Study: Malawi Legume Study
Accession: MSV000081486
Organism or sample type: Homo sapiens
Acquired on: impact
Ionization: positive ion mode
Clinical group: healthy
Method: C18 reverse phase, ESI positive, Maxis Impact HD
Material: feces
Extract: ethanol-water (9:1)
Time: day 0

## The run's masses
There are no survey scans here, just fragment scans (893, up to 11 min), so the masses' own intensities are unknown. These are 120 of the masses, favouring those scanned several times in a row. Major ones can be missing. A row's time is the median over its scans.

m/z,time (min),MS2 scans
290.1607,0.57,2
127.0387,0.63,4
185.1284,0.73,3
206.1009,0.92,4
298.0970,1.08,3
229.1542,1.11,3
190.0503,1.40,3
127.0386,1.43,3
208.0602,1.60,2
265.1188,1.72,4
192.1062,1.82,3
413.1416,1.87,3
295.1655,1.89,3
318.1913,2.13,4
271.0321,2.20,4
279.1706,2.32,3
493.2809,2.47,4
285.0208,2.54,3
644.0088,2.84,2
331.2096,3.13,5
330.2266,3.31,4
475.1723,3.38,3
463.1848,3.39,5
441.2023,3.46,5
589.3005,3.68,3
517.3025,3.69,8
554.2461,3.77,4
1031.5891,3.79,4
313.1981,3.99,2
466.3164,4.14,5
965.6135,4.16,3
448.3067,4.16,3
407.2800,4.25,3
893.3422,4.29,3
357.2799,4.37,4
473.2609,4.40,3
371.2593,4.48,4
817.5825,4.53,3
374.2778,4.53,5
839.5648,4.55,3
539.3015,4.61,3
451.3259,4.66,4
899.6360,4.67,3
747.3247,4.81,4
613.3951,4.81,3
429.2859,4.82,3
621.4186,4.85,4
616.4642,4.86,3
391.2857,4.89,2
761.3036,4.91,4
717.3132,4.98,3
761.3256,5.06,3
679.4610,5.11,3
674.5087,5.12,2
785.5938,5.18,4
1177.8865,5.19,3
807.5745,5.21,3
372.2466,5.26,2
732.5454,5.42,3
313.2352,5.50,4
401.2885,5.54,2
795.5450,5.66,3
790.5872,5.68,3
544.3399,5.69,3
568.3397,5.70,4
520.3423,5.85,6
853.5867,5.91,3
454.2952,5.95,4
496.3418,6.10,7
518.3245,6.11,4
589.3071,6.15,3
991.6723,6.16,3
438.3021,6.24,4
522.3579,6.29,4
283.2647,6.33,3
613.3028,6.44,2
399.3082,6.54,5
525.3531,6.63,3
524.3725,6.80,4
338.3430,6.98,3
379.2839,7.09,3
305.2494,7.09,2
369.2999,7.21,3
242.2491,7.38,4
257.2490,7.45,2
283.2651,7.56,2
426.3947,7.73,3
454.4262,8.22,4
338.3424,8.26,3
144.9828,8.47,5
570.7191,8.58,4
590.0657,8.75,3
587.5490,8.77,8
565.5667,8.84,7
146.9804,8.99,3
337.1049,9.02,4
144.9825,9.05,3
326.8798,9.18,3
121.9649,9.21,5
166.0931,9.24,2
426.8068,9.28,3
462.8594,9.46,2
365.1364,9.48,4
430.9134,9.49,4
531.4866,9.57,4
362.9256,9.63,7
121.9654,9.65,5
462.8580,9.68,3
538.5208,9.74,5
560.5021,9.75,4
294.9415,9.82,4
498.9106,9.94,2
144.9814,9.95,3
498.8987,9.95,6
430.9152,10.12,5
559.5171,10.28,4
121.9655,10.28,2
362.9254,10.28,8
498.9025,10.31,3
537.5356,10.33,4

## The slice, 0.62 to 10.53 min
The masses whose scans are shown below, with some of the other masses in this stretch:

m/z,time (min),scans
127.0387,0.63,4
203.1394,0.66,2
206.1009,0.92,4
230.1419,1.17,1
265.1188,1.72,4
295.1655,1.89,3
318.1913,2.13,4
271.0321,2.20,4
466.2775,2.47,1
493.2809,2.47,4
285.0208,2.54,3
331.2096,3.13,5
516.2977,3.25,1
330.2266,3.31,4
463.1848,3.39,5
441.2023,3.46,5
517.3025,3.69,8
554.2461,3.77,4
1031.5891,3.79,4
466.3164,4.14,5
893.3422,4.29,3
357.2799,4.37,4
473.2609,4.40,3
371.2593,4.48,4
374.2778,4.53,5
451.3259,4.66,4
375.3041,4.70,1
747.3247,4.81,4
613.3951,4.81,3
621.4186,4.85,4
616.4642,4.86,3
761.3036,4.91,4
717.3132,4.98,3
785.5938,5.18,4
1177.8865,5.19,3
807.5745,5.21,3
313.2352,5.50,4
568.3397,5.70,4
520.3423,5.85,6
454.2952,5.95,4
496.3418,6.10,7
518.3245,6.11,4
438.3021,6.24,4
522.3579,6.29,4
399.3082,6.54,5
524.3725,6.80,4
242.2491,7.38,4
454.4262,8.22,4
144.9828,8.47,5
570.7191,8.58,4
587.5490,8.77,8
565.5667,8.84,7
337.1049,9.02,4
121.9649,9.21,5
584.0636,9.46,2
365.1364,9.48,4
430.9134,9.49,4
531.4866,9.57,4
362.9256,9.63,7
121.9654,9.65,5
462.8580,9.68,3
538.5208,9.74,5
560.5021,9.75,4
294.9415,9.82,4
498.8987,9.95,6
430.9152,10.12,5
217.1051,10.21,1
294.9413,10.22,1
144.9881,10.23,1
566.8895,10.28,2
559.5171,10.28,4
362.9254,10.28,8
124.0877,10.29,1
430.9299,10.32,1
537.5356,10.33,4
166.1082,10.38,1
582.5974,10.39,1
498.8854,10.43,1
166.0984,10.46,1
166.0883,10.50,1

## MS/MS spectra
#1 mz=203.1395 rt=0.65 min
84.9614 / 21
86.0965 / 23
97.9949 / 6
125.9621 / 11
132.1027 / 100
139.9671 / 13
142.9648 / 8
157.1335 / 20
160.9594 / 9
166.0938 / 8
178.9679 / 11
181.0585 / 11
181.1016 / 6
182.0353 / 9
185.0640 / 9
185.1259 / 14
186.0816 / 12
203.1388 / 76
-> C9H19N2O3+; most likely C9H18N2O3 as [M+H]+. No structure assigned.
Peak assignments: 86.0965 = C5H12N+; 132.1027 = C6H14NO2+ loss of C3H5NO; 157.1335 = C8H17N2O+ loss of CH2O2; 203.1388 = precursor
Ranked candidates for C9H18N2O3 [M+H]+: Ala-Leu, CC(C)CC(NC(=O)C(C)N)C(=O)O, p=0.34; Ala-Ile, CCC(C)C(NC(=O)C(C)N)C(=O)O, p=0.14; not listed, p=0.52

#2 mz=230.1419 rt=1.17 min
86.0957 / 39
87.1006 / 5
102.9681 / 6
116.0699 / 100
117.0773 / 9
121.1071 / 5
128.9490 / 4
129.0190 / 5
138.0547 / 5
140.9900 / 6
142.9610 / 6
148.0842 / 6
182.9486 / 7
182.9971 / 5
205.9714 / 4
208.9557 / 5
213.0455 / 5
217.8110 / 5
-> Low-mass fragments fit 86.0957 C5H12N+. Possible markers: 86.0957 (leucine or isoleucine immonium).

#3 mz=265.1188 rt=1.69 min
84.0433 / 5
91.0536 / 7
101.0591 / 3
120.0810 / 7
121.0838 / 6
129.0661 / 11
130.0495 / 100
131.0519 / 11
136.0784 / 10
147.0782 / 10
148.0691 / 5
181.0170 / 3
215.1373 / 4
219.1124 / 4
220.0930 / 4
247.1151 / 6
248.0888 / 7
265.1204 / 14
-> [M+H]+ of C13H16N2O4: Phenylacetylglutamine, NC(=O)CCC(NC(=O)Cc1ccccc1)C(=O)O. Likely class: Carboxylic acids and derivatives.
Peak assignments: 91.0536 = C7H7+ benzyl/tropylium; 120.0810 = C8H10N+; 129.0661 = C5H9N2O2+; 130.0495 = C5H8NO3+ from *C(CCC(N)=O)C(=O)O; 219.1124 = C12H15N2O2+ loss of CH2O2; 265.1204 = precursor
Ranked candidates for C13H16N2O4 [M+H]+: Phenylacetylglutamine, NC(=O)CCC(NC(=O)Cc1ccccc1)C(=O)O, p=0.92; not listed, p=0.08

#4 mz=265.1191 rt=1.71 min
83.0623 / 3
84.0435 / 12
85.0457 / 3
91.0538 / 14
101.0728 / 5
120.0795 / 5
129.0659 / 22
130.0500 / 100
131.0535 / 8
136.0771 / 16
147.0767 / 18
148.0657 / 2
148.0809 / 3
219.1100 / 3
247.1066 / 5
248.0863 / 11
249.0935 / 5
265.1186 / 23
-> Phenylacetylglutamine, C13H16N2O4, [M+H]+, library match (level 2). SMILES NC(=O)CCC(NC(=O)Cc1ccccc1)C(=O)O.
Peak assignments: 84.0435 = C4H6NO+; 91.0538 = C7H7+ benzyl/tropylium; 129.0659 = C5H9N2O2+; 130.0500 = C5H8NO3+ from *C(CCC(N)=O)C(=O)O; 147.0767 = C5H11N2O3+ from *NC(CCC(N)=O)C(=O)O; 247.1066 = C13H15N2O3+ loss of H2O

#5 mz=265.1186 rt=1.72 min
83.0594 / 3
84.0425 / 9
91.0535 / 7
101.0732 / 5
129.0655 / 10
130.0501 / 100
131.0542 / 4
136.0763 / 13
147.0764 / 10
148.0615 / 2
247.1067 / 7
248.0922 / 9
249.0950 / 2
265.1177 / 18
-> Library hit: Phenylacetylglutamine; C13H16N2O4; [M+H]+; NC(=O)CCC(NC(=O)Cc1ccccc1)C(=O)O.
Peak assignments: 91.0535 = C7H7+ benzyl/tropylium; 129.0655 = C5H9N2O2+; 130.0501 = C5H8NO3+ from *C(CCC(N)=O)C(=O)O; 136.0763 = C8H10NO+ from *NC(=O)Cc1ccccc1; 147.0764 = C5H11N2O3+ from *NC(CCC(N)=O)C(=O)O; 247.1067 = C13H15N2O3+ loss of H2O; 248.0922 = C13H14NO4+ loss of NH3; 265.1177 = precursor

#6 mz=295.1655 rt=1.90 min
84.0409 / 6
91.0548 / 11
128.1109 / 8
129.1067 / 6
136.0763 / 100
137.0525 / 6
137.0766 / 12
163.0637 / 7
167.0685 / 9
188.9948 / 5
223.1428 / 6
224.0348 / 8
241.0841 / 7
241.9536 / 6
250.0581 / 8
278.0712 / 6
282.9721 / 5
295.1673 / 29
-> C15H23N2O4+; most likely C15H22N2O4 as [M+H]+. No structure assigned.
Peak assignments: 91.0548 = C7H7+; 136.0763 = C8H10NO+; 295.1673 = precursor

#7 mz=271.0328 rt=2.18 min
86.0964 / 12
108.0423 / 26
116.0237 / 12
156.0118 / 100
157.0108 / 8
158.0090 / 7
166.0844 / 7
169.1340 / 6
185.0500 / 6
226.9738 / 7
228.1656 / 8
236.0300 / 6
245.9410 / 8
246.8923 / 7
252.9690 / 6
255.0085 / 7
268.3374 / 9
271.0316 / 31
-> [M+H]+ of C9H10N4O2S2: sulfamethizole, Cc1nnc(NS(=O)(=O)c2ccc(N)cc2)s1. Likely class: Benzene and substituted derivatives.
Peak assignments: 108.0423 = C4H4N4+•; 156.0118 = C6H6NO2S+ from *S(=O)(=O)c1ccc(N)cc1; 158.0090 = C6H8NS2+; 185.0500 = C6H9N4OS+ loss of C3H2OS; 271.0316 = precursor
Ranked candidates for C9H10N4O2S2 [M+H]+: sulfamethizole, Cc1nnc(NS(=O)(=O)c2ccc(N)cc2)s1, p=1.00; not listed, p=0.00

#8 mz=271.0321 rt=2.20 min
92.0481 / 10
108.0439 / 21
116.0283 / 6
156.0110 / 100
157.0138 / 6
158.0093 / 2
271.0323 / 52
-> sulfamethizole, C9H10N4O2S2, [M+H]+, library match (level 2). SMILES Cc1nnc(NS(=O)(=O)c2ccc(N)cc2)s1.
Peak assignments: 108.0439 = C6H6NO+; 116.0283 = C3H6N3S+; 156.0110 = C6H6NO2S+ from *S(=O)(=O)c1ccc(N)cc1; 158.0093 = C6H8NS2+; 271.0323 = precursor

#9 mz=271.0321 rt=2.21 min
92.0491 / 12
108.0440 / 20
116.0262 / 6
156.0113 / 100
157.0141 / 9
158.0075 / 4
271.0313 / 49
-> sulfamethizole, C9H10N4O2S2, [M+H]+, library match (level 2). SMILES Cc1nnc(NS(=O)(=O)c2ccc(N)cc2)s1.
Peak assignments: 92.0491 = C6H6N+ from *c1ccc(N)cc1; 108.0440 = C6H6NO+; 156.0113 = C6H6NO2S+ from *S(=O)(=O)c1ccc(N)cc1; 271.0313 = precursor

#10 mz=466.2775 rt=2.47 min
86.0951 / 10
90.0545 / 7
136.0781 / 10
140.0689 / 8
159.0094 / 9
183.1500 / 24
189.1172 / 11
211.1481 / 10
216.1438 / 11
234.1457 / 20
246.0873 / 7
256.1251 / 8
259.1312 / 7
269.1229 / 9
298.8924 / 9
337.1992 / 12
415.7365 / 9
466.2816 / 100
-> Low-mass fragments fit 90.0545 C3H8NO2+.

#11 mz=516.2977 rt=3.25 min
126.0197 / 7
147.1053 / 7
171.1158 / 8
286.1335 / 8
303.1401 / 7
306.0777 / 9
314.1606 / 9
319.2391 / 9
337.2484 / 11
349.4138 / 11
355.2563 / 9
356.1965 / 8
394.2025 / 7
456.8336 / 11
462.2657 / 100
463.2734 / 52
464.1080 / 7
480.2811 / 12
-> C26H46NO7S+; most likely C26H45NO7S as [M+H]+. No structure assigned.
Peak assignments: 286.1335 = C10H24NO6S+; 314.1606 = C15H24NO6+; 462.2657 = C26H40NO4S+ loss of 3 H2O; 463.2734 = C23H43O7S+ loss of C3H3N
Ranked candidates for C26H45NO7S [M+H]+: taurohyocholic acid, CC(CCC(=O)NCCS(=O)(=O)O)C1CCC2C3C(O)C(O)C4CC(O)CCC4(C)C3CCC12C, p=0.24; CC(CCC(=O)NCCS(=O)(=O)O)C1CCC2C3(O)CCC4CC(O)CCC4(C)C3CC(O)C12C, p=0.04; not listed, p=0.72

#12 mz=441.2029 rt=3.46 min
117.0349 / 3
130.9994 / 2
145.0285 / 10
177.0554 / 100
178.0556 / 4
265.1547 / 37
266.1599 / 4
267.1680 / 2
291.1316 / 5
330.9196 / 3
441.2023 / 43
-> Level 3: C24H28N2O6 | [M+H]+ | Diferuloyl putrescine or isomer | c1cc(C=CC(=O)NCCCCNC(=O)C=Cc2ccc(O)c(OC)c2)cc(OC)c1O.
Peak assignments: 145.0285 = C9H5O2+; 177.0554 = C10H9O3+; 265.1547 = C14H21N2O3+; 441.2023 = precursor

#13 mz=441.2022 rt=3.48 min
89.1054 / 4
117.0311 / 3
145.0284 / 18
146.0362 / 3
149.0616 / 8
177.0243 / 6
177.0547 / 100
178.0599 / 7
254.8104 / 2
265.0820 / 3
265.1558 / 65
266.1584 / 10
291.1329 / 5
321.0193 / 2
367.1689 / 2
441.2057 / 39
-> C24H28N2O6, [M+H]+: Diferuloyl putrescine or an isomer (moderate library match). c1(O)ccc(C=CC(=O)NCCCCNC(=O)C=Cc2ccc(O)c(OC)c2)cc1OC.
Peak assignments: 145.0284 = C9H5O2+; 177.0547 = C10H9O3+; 265.1558 = C14H21N2O3+; 441.2057 = precursor

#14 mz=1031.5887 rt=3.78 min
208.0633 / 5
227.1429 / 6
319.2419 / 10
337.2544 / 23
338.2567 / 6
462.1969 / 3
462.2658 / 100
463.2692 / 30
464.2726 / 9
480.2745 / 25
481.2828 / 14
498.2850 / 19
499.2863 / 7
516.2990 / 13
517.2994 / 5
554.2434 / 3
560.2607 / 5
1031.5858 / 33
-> Ion formula C52H91N2O14S2+; adduct and structure open.
Peak assignments: 208.0633 = C7H14NO4S+; 227.1429 = C16H19O+; 1031.5858 = precursor

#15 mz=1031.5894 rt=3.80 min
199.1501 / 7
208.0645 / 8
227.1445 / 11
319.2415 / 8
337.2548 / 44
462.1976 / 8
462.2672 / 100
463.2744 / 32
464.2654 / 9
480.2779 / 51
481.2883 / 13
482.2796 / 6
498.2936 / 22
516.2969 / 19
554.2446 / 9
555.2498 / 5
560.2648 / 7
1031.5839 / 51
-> Formula C26H45NO7S, ion [2M+H]+. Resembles Taurocholic acid (CC(CCC(=O)NCCS(=O)(=O)O)C1CCC2C3C(O)CC4CC(O)CCC4(C)C3CC(O)C12C) but not peak for peak; possibly an isomer. The spectrum does not separate it from CC(CCC(=O)NCCS(=O)(=O)O)C1C(O)CC2C3C(O)CC4CC(O)CCC4(C)C3CCC21C.
Peak assignments: 208.0645 = C7H14NO4S+; 462.2672 = C26H40NO4S+; 1031.5839 = precursor

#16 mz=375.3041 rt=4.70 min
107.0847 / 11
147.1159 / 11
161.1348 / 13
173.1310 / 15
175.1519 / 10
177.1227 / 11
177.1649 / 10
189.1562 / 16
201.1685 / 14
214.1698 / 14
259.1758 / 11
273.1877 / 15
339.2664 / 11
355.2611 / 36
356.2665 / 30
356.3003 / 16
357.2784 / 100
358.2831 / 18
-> Low-mass fragments fit 107.0847 C8H11+.

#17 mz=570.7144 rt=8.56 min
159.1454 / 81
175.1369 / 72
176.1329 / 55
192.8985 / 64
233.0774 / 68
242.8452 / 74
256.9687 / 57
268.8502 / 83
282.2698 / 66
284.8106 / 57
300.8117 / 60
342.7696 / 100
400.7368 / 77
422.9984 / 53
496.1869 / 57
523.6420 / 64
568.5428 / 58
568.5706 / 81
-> Likely inorganic or metal-containing ion.

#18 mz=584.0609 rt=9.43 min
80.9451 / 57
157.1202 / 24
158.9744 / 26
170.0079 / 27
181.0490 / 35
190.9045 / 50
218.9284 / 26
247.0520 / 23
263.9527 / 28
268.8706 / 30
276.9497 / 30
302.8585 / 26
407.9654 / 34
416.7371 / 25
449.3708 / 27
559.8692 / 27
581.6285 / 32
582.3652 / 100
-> Likely inorganic or metal-containing ion.

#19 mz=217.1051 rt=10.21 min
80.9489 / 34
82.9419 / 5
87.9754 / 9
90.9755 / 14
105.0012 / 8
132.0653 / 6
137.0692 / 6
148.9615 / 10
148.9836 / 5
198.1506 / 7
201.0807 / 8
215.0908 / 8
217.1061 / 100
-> Likely inorganic or metal-containing ion. This scan alone may not settle the call.

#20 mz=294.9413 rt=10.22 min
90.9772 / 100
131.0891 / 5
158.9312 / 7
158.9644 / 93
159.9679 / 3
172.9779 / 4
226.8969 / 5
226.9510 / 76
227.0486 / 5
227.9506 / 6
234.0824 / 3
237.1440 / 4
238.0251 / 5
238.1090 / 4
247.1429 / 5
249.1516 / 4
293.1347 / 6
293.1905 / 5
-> Likely salt cluster ion.

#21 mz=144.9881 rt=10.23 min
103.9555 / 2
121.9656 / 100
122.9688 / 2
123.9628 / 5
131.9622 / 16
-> Likely inorganic or metal-containing ion.

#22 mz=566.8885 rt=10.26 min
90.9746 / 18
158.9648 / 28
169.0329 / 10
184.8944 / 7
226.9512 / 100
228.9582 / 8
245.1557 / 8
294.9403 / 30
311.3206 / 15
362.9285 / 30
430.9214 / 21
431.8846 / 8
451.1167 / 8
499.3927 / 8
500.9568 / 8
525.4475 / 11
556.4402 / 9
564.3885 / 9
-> Likely salt cluster ion. This scan alone may not settle the call.

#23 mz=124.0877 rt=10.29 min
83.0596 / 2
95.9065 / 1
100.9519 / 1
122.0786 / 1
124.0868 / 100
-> Best ion formula, uncertain: C6H10N3+. This scan alone may not settle the call.

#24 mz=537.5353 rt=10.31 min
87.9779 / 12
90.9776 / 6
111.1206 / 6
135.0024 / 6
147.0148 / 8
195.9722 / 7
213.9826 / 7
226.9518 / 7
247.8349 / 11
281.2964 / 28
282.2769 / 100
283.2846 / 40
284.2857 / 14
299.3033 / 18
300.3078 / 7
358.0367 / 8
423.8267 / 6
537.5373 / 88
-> Best ion formula, uncertain: C34H69N2O2+.

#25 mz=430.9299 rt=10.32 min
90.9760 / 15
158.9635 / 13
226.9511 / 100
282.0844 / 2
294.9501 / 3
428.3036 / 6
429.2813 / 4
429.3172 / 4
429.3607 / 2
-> Likely inorganic or metal-containing ion.

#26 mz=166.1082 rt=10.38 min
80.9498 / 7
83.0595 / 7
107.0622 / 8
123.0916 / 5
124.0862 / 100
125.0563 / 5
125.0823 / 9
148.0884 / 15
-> Low-mass fragments fit 124.0862 C6H10N3+, 123.0916 C7H11N2+. Tentative formulas, best first: C7H12N5+, score 0.43.

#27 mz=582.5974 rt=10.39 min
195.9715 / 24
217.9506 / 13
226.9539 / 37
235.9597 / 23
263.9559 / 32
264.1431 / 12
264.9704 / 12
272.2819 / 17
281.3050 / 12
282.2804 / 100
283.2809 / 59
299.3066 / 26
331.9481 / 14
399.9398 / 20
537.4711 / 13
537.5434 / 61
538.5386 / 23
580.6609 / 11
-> Best ion formula, uncertain: C36H76N3O2+. This scan alone may not settle the call.

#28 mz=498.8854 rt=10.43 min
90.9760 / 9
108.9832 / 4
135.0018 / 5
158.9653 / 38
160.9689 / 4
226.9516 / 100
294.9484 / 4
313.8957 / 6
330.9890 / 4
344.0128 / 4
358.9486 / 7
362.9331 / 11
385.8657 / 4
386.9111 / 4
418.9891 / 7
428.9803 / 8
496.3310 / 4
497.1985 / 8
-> Likely inorganic or metal-containing ion.

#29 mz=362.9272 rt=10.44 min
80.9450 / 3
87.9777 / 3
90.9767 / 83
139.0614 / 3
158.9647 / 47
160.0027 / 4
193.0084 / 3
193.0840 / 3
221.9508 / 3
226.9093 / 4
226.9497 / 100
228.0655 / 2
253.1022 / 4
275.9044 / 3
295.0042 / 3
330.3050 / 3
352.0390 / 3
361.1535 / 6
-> Likely salt cluster ion.

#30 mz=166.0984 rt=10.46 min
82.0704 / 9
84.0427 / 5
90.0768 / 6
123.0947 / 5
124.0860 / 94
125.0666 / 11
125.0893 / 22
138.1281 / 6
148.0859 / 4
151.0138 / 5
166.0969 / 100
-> Best ion formula, uncertain: C8H12N3O+. This scan alone may not settle the call.

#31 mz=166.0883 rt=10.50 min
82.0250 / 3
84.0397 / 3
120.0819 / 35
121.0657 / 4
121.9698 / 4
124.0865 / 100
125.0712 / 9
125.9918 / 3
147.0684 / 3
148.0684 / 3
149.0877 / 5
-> Precursor loses CH2O2 to 120.0819.

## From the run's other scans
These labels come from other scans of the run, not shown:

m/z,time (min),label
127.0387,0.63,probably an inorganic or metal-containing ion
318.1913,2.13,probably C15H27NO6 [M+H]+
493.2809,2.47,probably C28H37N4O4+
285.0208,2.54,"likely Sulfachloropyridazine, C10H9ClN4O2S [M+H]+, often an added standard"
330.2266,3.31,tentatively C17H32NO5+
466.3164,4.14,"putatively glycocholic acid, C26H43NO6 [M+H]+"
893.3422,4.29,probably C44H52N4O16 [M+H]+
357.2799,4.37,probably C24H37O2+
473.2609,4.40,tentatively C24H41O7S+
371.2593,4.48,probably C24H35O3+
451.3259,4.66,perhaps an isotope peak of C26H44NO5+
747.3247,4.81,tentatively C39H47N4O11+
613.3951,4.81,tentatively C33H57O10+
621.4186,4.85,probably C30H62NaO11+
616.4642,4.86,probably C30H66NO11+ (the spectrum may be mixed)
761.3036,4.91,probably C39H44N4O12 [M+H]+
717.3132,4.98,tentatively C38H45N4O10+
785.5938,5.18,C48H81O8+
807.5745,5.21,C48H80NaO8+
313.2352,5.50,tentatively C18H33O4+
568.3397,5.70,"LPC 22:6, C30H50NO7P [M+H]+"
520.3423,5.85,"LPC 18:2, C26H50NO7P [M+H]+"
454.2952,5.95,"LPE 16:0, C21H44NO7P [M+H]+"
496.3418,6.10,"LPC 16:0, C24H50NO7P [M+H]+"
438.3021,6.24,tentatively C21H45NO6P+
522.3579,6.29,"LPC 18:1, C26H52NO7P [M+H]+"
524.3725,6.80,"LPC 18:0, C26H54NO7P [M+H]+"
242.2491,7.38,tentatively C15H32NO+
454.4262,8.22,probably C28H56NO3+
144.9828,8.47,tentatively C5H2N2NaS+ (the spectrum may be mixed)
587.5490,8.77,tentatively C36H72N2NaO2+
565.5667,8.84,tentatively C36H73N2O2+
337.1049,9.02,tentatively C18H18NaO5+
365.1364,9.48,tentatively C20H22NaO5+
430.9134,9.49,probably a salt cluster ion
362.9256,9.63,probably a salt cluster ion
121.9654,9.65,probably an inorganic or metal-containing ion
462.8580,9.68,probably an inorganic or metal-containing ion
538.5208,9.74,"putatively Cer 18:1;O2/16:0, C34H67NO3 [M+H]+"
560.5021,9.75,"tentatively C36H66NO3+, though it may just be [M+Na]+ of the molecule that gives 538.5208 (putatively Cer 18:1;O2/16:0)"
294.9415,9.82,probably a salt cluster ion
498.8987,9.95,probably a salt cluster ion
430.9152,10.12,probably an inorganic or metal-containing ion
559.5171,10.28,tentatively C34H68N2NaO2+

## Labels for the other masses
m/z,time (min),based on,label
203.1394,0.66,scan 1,probably C9H18N2O3 [M+H]+
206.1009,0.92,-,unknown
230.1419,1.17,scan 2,unknown
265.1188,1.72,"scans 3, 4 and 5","Phenylacetylglutamine, C13H16N2O4 [M+H]+"
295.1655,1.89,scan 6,probably C15H22N2O4 [M+H]+
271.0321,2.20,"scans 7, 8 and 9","sulfamethizole, C9H10N4O2S2 [M+H]+, often an added standard"
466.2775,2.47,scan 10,unknown
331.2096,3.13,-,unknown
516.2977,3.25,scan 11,probably C26H45NO7S [M+H]+
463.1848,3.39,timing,probably [M+Na]+ of the molecule that gives 441.2023 (tentatively Diferuloyl putrescine or an isomer)
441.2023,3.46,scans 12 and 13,"tentatively Diferuloyl putrescine or an isomer, C24H28N2O6 [M+H]+"
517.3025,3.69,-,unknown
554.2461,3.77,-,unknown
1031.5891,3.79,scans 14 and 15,"tentatively Taurocholic acid or an isomer, C26H45NO7S [2M+H]+"
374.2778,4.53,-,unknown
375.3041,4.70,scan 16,unknown
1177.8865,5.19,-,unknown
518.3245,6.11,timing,probably [M+Na]+ of the molecule that gives 496.3418 (LPC 16:0)
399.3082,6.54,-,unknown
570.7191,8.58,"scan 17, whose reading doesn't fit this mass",unknown
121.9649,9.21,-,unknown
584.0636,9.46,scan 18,probably an inorganic or metal-containing ion
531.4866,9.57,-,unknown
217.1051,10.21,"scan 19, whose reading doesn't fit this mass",unknown
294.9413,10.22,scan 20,probably a salt cluster ion
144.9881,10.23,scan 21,probably an inorganic or metal-containing ion
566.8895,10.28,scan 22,probably a salt cluster ion
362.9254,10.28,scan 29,probably a salt cluster ion
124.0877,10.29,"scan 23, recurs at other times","tentatively C6H10N3+ (perhaps background, or a peak's tail)"
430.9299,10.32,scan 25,probably an inorganic or metal-containing ion
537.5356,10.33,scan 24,tentatively C34H69N2O2+
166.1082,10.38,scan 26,unknown
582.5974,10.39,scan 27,tentatively C36H76N3O2+
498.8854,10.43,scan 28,probably an inorganic or metal-containing ion
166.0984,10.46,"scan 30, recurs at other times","tentatively C8H12N3O+ (perhaps background, or a peak's tail)"
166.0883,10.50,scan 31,unknown

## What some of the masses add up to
- At 3.46 min, 2 masses probably come from one molecule, tentatively Diferuloyl putrescine or an isomer (C24H28N2O6): 441.2023 [M+H]+ and 463.1848 [M+Na]+.
- At 6.10 min, 2 masses probably come from one molecule, LPC 16:0 (C24H50NO7P): 496.3418 [M+H]+ and 518.3245 [M+Na]+.